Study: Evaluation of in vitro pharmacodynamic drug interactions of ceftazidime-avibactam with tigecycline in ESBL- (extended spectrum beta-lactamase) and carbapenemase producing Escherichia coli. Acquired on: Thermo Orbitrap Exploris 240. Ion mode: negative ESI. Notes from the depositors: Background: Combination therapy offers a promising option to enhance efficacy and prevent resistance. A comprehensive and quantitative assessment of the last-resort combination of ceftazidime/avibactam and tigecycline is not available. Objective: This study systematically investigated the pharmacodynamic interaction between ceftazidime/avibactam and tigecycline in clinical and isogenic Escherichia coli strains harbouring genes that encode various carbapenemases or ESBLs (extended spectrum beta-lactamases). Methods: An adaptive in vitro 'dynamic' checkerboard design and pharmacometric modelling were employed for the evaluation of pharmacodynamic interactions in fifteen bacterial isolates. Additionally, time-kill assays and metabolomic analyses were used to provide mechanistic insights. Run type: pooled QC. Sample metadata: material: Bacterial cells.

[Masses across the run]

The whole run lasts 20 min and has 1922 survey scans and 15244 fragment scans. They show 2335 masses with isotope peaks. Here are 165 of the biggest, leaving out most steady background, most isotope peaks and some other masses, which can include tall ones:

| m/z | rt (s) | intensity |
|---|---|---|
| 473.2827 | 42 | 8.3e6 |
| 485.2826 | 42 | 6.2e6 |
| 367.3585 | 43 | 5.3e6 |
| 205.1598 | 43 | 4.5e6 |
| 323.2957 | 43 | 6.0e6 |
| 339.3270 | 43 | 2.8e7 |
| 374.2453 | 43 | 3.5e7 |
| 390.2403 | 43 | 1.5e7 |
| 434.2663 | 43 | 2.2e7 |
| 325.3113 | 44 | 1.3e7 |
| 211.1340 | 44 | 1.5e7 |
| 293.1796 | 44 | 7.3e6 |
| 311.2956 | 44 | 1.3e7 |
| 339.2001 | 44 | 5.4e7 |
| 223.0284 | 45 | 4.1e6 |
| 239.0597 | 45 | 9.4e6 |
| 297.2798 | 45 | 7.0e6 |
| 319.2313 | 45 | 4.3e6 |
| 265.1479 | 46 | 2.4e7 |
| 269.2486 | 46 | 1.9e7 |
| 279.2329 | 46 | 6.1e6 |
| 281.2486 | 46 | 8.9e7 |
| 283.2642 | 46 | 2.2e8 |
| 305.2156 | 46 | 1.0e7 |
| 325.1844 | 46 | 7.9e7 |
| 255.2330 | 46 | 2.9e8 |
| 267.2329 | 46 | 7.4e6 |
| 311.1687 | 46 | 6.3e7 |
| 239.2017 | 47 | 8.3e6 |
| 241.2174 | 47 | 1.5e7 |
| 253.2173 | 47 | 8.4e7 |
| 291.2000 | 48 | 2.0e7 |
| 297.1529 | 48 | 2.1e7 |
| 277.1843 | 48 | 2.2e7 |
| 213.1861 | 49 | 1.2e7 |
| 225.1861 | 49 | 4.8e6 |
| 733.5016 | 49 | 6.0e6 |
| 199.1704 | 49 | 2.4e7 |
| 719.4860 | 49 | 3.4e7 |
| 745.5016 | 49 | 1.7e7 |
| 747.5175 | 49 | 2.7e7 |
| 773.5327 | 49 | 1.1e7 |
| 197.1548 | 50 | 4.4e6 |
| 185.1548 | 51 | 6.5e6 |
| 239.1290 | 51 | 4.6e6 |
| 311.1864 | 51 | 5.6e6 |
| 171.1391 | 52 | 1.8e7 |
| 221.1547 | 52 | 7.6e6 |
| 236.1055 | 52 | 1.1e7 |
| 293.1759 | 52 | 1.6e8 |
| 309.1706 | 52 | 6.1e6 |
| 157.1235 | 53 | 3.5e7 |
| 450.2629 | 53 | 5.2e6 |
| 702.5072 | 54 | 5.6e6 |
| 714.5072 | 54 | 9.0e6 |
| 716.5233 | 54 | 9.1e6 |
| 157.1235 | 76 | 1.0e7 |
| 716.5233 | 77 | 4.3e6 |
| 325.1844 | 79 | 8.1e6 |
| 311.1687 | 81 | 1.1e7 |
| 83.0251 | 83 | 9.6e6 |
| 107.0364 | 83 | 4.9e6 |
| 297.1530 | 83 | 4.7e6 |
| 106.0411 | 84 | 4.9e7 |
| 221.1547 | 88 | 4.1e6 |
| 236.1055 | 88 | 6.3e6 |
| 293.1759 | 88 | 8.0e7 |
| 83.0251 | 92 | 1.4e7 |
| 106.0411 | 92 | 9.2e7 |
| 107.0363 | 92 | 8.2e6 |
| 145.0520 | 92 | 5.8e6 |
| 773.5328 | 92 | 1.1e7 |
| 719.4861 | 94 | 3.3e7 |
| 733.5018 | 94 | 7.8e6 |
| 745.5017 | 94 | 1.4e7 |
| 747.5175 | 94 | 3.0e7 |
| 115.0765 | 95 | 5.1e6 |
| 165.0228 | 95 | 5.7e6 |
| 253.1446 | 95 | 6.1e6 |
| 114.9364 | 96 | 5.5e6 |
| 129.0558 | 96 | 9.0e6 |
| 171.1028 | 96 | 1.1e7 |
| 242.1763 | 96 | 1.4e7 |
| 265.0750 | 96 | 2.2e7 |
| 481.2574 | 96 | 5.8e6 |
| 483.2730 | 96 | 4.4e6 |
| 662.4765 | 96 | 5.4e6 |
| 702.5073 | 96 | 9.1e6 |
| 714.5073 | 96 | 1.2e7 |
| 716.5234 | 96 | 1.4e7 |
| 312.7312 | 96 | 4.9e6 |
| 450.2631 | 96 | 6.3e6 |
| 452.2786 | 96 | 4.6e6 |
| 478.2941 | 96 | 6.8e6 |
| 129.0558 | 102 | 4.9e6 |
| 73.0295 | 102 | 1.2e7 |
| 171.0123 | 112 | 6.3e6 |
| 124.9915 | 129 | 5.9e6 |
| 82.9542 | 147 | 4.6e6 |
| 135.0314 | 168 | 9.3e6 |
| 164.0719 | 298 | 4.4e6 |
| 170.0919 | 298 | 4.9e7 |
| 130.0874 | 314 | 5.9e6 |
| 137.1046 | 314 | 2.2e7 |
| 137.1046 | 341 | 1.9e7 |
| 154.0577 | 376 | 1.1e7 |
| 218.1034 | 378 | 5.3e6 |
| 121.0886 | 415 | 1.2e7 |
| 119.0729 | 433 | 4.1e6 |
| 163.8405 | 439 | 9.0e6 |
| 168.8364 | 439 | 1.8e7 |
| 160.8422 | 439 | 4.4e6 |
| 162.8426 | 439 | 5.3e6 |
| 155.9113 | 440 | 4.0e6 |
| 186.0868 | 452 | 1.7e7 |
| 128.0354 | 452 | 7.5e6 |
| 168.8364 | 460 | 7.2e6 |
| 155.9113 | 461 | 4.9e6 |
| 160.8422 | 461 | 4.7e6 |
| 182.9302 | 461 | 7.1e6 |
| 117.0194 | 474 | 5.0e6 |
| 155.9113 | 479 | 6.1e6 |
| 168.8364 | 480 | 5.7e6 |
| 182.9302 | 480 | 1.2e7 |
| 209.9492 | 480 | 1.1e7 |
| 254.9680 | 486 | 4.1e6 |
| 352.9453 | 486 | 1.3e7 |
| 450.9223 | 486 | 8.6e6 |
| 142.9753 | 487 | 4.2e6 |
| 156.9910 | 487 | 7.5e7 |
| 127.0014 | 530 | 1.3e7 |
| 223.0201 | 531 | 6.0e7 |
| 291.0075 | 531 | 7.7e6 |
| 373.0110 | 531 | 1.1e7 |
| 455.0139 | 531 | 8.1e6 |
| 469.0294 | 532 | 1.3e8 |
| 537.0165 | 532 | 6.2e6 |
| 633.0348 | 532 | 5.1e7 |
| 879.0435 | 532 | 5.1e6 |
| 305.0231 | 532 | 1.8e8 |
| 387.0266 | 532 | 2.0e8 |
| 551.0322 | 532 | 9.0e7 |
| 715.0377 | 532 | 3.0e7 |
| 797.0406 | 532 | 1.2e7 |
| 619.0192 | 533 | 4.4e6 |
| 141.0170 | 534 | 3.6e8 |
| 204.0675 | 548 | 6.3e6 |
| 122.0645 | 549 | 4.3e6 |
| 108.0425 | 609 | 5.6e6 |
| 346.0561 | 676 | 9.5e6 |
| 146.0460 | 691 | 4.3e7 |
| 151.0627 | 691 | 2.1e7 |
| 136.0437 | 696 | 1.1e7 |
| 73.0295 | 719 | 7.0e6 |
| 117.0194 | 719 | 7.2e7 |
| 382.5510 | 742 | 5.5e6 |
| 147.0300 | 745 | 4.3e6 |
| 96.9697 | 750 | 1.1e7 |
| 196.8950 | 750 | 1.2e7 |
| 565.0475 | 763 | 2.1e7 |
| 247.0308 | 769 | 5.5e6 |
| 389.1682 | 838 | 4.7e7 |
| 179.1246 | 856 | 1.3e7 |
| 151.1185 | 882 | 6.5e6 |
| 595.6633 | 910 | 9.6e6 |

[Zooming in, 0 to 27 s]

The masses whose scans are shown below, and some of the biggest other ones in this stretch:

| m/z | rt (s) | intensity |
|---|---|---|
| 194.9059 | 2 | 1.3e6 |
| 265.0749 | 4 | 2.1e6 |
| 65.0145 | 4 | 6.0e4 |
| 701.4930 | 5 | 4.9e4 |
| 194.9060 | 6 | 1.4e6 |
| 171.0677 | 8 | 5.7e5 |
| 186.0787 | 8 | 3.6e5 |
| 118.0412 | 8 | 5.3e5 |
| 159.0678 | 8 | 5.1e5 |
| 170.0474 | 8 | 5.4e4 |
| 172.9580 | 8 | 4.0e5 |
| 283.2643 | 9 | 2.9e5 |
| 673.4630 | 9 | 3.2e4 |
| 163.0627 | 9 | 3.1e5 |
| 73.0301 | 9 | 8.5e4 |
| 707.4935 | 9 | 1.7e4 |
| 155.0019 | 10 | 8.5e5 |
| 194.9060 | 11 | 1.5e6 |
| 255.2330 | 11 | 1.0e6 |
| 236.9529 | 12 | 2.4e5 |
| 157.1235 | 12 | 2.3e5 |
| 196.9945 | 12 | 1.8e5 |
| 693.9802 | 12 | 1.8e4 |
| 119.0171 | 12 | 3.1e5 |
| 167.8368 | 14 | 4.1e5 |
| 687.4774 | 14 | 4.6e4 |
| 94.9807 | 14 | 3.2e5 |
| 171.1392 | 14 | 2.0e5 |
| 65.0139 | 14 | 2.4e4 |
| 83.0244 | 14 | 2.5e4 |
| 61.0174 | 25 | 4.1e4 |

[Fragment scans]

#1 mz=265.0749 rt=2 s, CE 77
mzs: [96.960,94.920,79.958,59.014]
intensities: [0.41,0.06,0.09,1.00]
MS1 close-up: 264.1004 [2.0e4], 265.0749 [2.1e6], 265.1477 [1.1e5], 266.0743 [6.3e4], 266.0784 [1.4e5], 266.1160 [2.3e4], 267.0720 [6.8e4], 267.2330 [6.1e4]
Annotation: Best ion formula, uncertain: C10H17O6S-. This scan alone may not settle the call.
Assigned peaks: m/z 59.014 C2H3O2-; m/z 96.960 HO4S-

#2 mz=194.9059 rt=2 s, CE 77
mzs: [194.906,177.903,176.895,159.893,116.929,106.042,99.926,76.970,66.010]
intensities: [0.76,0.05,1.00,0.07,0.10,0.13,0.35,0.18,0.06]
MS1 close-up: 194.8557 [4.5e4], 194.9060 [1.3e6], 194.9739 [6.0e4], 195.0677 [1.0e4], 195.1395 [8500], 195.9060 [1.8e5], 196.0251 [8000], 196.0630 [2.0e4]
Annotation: Likely inorganic or metal-containing ion.

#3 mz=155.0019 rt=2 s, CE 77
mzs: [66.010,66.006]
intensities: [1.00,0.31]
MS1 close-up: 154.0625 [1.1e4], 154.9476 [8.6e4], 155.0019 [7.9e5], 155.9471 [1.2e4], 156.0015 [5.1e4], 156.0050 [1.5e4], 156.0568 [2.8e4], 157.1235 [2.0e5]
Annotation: Best ion formula, uncertain: C3H7O5S-. This scan alone may not settle the call.

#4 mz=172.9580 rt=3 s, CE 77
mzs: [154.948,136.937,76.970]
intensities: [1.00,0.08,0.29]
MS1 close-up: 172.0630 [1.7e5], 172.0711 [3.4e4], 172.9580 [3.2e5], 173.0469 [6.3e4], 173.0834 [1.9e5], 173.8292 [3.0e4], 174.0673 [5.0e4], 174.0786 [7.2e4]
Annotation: The ion is C2H5O5S2-. This scan alone may not settle the call.
Assigned peaks: m/z 76.970 CHO2S- (loss of CH4O3S); m/z 136.937 C2HO3S2- (loss of 2 H2O); m/z 154.948 C2H3O4S2- (loss of H2O)

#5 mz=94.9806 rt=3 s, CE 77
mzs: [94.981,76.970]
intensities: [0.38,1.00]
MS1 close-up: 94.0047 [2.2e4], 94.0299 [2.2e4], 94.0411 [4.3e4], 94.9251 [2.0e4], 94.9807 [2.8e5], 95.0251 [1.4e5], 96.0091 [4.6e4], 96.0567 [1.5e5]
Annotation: CH3O3S-; most likely CH4O3S as [M-H]-. No structure assigned. This scan alone may not settle the call.
Assigned peaks: m/z 76.970 CHO2S- (loss of H2O); m/z 94.981 precursor
Structure candidates for CH4O3S [M-H]-, most likely first: Methanesulfonic acid, CS(=O)(=O)O: 29%; C=S(=O)(O)O: 4%; other: 67%

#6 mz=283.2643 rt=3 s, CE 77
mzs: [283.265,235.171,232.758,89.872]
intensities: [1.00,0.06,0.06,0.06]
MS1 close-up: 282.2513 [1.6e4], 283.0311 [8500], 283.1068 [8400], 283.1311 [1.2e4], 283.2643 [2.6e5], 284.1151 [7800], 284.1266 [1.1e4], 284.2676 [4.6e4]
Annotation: The ion is C18H35O2-.

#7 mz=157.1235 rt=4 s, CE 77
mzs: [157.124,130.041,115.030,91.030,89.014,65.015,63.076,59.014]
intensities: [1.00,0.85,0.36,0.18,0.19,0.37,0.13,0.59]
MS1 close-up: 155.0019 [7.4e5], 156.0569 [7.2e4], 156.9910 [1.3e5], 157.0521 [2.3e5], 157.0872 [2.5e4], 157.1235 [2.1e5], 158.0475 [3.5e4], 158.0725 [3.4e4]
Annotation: C9H17O2-; most likely C9H18O2 as [M-H]-. No structure assigned. The spectrum may be mixed.

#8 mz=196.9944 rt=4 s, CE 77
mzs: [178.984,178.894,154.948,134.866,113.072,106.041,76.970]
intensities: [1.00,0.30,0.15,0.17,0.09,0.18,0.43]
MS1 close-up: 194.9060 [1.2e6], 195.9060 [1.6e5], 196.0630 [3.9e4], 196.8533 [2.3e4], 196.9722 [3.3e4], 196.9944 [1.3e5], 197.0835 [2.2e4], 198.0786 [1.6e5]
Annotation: Likely inorganic or metal-containing ion.

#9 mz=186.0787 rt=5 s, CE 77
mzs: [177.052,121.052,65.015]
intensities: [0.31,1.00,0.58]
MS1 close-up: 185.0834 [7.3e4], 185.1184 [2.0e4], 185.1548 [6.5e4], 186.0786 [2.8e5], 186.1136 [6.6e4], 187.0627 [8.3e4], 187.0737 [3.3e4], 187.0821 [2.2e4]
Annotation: C9H8N5-; most likely C9H9N5 as [M-H]-. No structure assigned.
Assigned peaks: m/z 65.015 C3HN2-; m/z 121.052 C5H5N4- (loss of C4H3N)
Structure candidates for C9H9N5 [M-H]-, most likely first: Cc1cc(N)n2nc(C)c(C#N)c2n1: 14%; other: 86%

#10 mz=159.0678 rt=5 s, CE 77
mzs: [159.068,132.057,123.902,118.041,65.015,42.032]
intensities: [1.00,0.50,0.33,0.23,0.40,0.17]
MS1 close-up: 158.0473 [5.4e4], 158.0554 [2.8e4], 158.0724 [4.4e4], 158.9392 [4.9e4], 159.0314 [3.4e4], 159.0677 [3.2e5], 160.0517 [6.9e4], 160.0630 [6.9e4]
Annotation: C8H7N4-; most likely C8H8N4 as [M-H]-. No structure assigned.
Assigned peaks: m/z 65.015 C3HN2- (loss of C5H6N2); m/z 118.041 C6H4N3- (loss of C2H3N); m/z 132.057 C7H6N3- (loss of HCN); m/z 159.068 precursor

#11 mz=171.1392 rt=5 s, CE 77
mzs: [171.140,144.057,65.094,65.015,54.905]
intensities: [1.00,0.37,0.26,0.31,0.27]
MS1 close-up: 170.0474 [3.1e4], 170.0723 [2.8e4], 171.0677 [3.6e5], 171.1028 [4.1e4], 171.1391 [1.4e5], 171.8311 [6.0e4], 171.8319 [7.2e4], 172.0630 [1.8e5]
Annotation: The ion is C10H19O2-. The spectrum may be mixed.

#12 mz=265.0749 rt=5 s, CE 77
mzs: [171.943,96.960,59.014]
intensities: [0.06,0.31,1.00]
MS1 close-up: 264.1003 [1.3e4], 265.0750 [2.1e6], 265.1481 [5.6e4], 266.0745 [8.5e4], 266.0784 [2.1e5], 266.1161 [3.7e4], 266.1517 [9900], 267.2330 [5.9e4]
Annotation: Best ion formula, uncertain: C10H17O6S-.
Assigned peaks: m/z 59.014 C2H3O2-; m/z 96.960 HO4S-

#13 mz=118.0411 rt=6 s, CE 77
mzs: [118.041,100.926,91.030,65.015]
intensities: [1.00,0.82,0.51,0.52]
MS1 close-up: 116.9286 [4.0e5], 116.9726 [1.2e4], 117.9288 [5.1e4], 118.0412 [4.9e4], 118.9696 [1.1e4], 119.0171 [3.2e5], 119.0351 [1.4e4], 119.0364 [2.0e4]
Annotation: C6H4N3-; most likely C6H5N3 as [M-H]-. No structure assigned. The spectrum may be mixed.
Assigned peaks: m/z 65.015 C3HN2- (loss of C3H3N); m/z 91.030 C5H3N2- (loss of HCN); m/z 118.041 precursor
Structure candidates for C6H5N3 [M-H]-, most likely first: 1H-imidazo[4,5-b]pyridine, c1cnc2nc[nH]c2c1: 10%; other: 90%

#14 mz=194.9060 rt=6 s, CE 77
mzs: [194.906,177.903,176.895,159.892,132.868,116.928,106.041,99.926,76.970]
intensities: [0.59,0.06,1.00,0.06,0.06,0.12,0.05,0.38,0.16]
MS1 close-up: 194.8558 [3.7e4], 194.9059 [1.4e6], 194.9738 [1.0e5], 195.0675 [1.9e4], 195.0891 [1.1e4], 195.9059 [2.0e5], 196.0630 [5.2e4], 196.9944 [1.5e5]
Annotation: Likely inorganic or metal-containing ion.

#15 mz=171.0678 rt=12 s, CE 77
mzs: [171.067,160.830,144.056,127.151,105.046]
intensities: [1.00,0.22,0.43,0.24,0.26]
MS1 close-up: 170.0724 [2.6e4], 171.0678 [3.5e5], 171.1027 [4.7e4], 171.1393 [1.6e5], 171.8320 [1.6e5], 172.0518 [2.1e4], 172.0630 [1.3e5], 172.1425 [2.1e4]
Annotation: C9H7N4-; most likely C9H8N4 as [M-H]-. No structure assigned.
Assigned peaks: m/z 105.046 C6H5N2- (loss of C3H2N2); m/z 144.056 C8H6N3- (loss of HCN); m/z 171.067 precursor

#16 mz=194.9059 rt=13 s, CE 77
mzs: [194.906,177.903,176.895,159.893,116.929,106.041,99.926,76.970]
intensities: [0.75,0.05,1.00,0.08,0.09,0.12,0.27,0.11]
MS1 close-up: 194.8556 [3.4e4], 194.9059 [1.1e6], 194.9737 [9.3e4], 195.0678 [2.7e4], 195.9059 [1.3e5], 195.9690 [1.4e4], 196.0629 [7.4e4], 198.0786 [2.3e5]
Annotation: Likely inorganic or metal-containing ion.

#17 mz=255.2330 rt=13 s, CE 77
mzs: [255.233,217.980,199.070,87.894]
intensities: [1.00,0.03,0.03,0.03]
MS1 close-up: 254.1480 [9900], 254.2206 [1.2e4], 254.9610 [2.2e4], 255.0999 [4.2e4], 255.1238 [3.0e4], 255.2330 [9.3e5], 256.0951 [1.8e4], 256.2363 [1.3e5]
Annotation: The ion is C16H31O2-.

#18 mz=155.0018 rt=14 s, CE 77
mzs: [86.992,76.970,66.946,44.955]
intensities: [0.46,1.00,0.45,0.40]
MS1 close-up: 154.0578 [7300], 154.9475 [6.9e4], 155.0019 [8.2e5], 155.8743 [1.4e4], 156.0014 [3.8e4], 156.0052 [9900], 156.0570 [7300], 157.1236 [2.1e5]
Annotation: Best ion formula, uncertain: C3H7O5S-.

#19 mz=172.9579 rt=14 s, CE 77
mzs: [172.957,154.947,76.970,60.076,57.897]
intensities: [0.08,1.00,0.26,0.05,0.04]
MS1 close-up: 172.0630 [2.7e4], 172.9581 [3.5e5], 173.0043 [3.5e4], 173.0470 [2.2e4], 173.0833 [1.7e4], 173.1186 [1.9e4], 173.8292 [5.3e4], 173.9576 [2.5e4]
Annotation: Likely inorganic or metal-containing ion.

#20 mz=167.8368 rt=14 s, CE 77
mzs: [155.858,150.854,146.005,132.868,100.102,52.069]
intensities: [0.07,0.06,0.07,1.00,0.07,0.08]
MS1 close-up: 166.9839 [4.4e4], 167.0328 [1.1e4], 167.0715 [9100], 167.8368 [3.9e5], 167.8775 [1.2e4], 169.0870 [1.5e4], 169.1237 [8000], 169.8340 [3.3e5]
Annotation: Likely inorganic or metal-containing ion.

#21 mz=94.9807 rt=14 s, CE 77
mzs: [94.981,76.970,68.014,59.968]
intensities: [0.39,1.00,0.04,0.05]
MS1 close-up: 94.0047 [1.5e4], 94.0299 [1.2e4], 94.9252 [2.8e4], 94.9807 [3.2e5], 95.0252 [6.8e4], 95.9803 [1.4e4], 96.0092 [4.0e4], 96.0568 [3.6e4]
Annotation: Likely inorganic or metal-containing ion.

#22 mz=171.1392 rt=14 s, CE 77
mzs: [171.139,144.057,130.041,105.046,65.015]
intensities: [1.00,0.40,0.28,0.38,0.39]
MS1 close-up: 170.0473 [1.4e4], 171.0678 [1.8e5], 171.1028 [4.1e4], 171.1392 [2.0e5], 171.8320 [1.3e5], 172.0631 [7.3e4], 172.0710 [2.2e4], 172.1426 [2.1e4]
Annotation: C10H19O2-; most likely C10H20O2 as [M-H]-. No structure assigned. The spectrum may be mixed.

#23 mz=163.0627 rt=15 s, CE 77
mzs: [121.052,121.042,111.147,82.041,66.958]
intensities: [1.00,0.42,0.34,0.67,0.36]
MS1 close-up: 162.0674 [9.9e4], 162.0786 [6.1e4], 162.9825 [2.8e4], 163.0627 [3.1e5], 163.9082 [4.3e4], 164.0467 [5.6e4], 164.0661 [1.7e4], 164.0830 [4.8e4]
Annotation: C7H7N4O-; most likely C7H8N4O as [M-H]-. No structure assigned.
Assigned peaks: m/z 82.041 C3H4N3- (loss of C4H3NO); m/z 121.042 C6H5N2O- (loss of CH2N2); m/z 121.052 C5H5N4- (loss of C2H2O)
Structure candidates for C7H8N4O [M-H]-, most likely first: 2-amino-5-methyl-6H-pyrazolo[1,5-a]pyrimidin-7-one, CC1=Nc2cc(N)nn2C(=O)C1: 26%; 5,6-dimethyl-1,2-dihydropyrazolo[3,4-b]pyrazin-3-one, Cc1nc2[nH][nH]c(=O)c2nc1C: 7%; 3,4-dimethyl-2,6-dihydropyrazolo[3,4-d]pyridazin-7-one, Cc1n[nH]c(=O)c2n[nH]c(C)c12: 5%; other: 62%

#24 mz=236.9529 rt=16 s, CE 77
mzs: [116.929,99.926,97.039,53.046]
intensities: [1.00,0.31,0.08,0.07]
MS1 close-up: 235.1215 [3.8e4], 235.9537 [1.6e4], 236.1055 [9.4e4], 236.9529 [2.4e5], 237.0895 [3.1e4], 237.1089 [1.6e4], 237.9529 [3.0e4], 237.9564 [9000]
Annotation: Likely inorganic or metal-containing ion. This scan alone may not settle the call.

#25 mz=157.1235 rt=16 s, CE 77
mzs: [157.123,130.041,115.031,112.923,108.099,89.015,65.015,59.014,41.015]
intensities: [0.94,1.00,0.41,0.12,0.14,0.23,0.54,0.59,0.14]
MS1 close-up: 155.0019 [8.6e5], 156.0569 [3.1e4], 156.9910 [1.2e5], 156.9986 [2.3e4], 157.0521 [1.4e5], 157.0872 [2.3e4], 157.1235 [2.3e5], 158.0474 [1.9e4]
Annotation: C9H17O2-; most likely C9H18O2 as [M-H]-. No structure assigned. Some main peaks are unassigned, so the spectrum may be mixed. The spectrum may be mixed.

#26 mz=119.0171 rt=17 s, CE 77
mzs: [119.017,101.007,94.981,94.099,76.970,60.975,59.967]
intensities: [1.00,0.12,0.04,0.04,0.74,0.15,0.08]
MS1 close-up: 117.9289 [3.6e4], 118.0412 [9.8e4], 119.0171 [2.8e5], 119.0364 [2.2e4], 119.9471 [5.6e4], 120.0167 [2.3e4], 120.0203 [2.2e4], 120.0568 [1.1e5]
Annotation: Best ion formula, uncertain: C4H7O2S-. Class: Sulfonyls.
Assigned peaks: m/z 60.975 CHOS- (loss of C3H6O); m/z 76.970 CHO2S- (loss of C3H6); m/z 101.007 C4H5OS- (loss of H2O); m/z 119.017 precursor

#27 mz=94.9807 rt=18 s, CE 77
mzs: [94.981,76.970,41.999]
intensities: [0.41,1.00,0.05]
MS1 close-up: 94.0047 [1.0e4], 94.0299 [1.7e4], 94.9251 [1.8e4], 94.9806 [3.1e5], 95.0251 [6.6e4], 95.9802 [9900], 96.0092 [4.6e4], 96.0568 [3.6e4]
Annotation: CH3O3S-; most likely CH4O3S as [M-H]-. No structure assigned. This scan alone may not settle the call.
Assigned peaks: m/z 76.970 CHO2S- (loss of H2O); m/z 94.981 precursor
Structure candidates for CH4O3S [M-H]-, most likely first: Methanesulfonic acid, CS(=O)(=O)O: 29%; C=S(=O)(O)O: 4%; other: 67%

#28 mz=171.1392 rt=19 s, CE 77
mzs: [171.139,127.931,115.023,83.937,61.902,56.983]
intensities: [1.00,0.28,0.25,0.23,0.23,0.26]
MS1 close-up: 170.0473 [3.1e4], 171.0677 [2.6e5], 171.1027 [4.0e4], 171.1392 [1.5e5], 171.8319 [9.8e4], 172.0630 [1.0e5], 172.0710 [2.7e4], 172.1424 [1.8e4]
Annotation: The ion is C10H19O2-. The spectrum may be mixed.

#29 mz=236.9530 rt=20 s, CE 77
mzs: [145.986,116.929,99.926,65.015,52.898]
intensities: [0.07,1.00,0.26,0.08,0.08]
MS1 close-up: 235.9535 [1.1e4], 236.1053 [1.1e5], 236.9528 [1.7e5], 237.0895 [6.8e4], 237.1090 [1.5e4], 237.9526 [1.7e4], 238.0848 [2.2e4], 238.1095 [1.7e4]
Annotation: Likely inorganic or metal-containing ion. This scan alone may not settle the call.

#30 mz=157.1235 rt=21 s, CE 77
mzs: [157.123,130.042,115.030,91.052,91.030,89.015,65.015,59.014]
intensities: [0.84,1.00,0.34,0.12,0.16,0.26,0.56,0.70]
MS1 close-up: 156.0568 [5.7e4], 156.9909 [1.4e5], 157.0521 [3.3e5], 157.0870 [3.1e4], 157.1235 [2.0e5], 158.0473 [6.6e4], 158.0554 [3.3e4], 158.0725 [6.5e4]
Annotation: C9H17O2-; most likely C9H18O2 as [M-H]-. No structure assigned. Some main peaks are unassigned, so the spectrum may be mixed. The spectrum may be mixed.

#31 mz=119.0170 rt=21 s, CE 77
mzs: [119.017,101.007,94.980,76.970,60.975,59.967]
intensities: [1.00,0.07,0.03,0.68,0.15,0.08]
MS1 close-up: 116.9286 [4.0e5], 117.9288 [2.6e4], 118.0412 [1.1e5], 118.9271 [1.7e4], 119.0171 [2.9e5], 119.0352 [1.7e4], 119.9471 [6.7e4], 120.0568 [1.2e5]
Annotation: Best ion formula, uncertain: C4H7O2S-. Class: Sulfonyls.
Assigned peaks: m/z 60.975 CHOS- (loss of C3H6O); m/z 76.970 CHO2S- (loss of C3H6); m/z 101.007 C4H5OS- (loss of H2O); m/z 119.017 precursor

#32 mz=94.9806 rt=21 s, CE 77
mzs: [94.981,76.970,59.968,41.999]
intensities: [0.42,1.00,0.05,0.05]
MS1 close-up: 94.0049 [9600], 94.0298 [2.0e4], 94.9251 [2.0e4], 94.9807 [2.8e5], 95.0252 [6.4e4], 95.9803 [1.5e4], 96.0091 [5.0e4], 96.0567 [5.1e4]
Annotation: CH3O3S-; most likely CH4O3S as [M-H]-. No structure assigned. This scan alone may not settle the call.
Assigned peaks: m/z 76.970 CHO2S- (loss of H2O); m/z 94.981 precursor
Structure candidates for CH4O3S [M-H]-, most likely first: Methanesulfonic acid, CS(=O)(=O)O: 29%; C=S(=O)(O)O: 5%; hydroxymethanesulfinic acid, O=S(O)CO: 3%; other: 63%

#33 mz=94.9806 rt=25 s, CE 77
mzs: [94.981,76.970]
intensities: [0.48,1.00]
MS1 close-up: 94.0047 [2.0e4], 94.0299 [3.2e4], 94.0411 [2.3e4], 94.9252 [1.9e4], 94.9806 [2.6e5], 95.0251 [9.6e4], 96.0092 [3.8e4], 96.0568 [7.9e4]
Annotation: CH3O3S-; most likely CH4O3S as [M-H]-. No structure assigned. This scan alone may not settle the call.
Assigned peaks: m/z 76.970 CHO2S- (loss of H2O); m/z 94.981 precursor
Structure candidates for CH4O3S [M-H]-, most likely first: Methanesulfonic acid, CS(=O)(=O)O: 29%; C=S(=O)(O)O: 5%; hydroxymethanesulfinic acid, O=S(O)CO: 3%; other: 63%

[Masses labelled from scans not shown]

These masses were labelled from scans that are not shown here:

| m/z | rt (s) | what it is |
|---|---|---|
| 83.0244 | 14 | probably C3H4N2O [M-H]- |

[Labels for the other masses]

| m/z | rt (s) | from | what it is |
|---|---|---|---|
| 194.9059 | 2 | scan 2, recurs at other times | probably an inorganic or metal-containing ion (perhaps background, or a peak's tail) |
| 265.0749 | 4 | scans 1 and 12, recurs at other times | tentatively C10H17O6S- (perhaps background, or a peak's tail) |
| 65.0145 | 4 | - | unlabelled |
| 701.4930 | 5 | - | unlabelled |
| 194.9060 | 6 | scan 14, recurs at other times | probably an inorganic or metal-containing ion (perhaps background, or a peak's tail) |
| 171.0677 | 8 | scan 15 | probably C9H8N4 [M-H]- |
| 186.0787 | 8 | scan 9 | probably C9H9N5 [M-H]- |
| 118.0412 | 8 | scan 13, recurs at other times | probably C6H5N3 [M-H]- (the spectrum may be mixed) (perhaps background, or a peak's tail) |
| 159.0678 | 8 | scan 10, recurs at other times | probably C8H8N4 [M-H]- (perhaps background, or a peak's tail) |
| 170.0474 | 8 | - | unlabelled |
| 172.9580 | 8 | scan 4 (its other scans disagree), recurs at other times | probably C2H5O5S2- (perhaps background, or a peak's tail) |
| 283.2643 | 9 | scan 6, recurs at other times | probably C18H35O2- (perhaps background, or a peak's tail) |
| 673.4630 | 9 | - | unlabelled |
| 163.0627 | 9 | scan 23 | probably C7H8N4O [M-H]- |
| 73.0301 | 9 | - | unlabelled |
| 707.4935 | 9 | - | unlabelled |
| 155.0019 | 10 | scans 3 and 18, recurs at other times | tentatively C3H7O5S- (perhaps background, or a peak's tail) |
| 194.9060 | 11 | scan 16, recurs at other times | probably an inorganic or metal-containing ion (perhaps background, or a peak's tail) |
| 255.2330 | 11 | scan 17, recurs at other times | probably C16H31O2- (perhaps background, or a peak's tail) |
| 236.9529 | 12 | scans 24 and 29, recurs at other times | probably an inorganic or metal-containing ion (perhaps background, or a peak's tail) |
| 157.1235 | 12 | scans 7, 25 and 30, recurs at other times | probably C9H18O2 [M-H]- (the spectrum may be mixed) (perhaps background, or a peak's tail) |
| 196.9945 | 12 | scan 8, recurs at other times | probably an inorganic or metal-containing ion (perhaps background, or a peak's tail) |
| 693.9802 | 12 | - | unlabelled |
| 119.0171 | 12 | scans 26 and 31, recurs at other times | tentatively C4H7O2S- (perhaps background, or a peak's tail) |
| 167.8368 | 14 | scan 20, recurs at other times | probably an inorganic or metal-containing ion (perhaps background, or a peak's tail) |
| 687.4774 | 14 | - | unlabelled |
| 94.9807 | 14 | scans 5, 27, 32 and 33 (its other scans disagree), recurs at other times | probably CH4O3S [M-H]- (perhaps background, or a peak's tail) |
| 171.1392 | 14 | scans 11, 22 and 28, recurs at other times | probably C10H20O2 [M-H]- (the spectrum may be mixed) (perhaps background, or a peak's tail) |
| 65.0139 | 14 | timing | probably [M-H-H2O]- of the molecule that gives 83.0244 (C3H4N2O) |
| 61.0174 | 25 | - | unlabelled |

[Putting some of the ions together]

- At 14 s, 2 masses probably come from one molecule, C3H4N2O: 83.0244 [M-H]- and 65.0139 [M-H-H2O]-.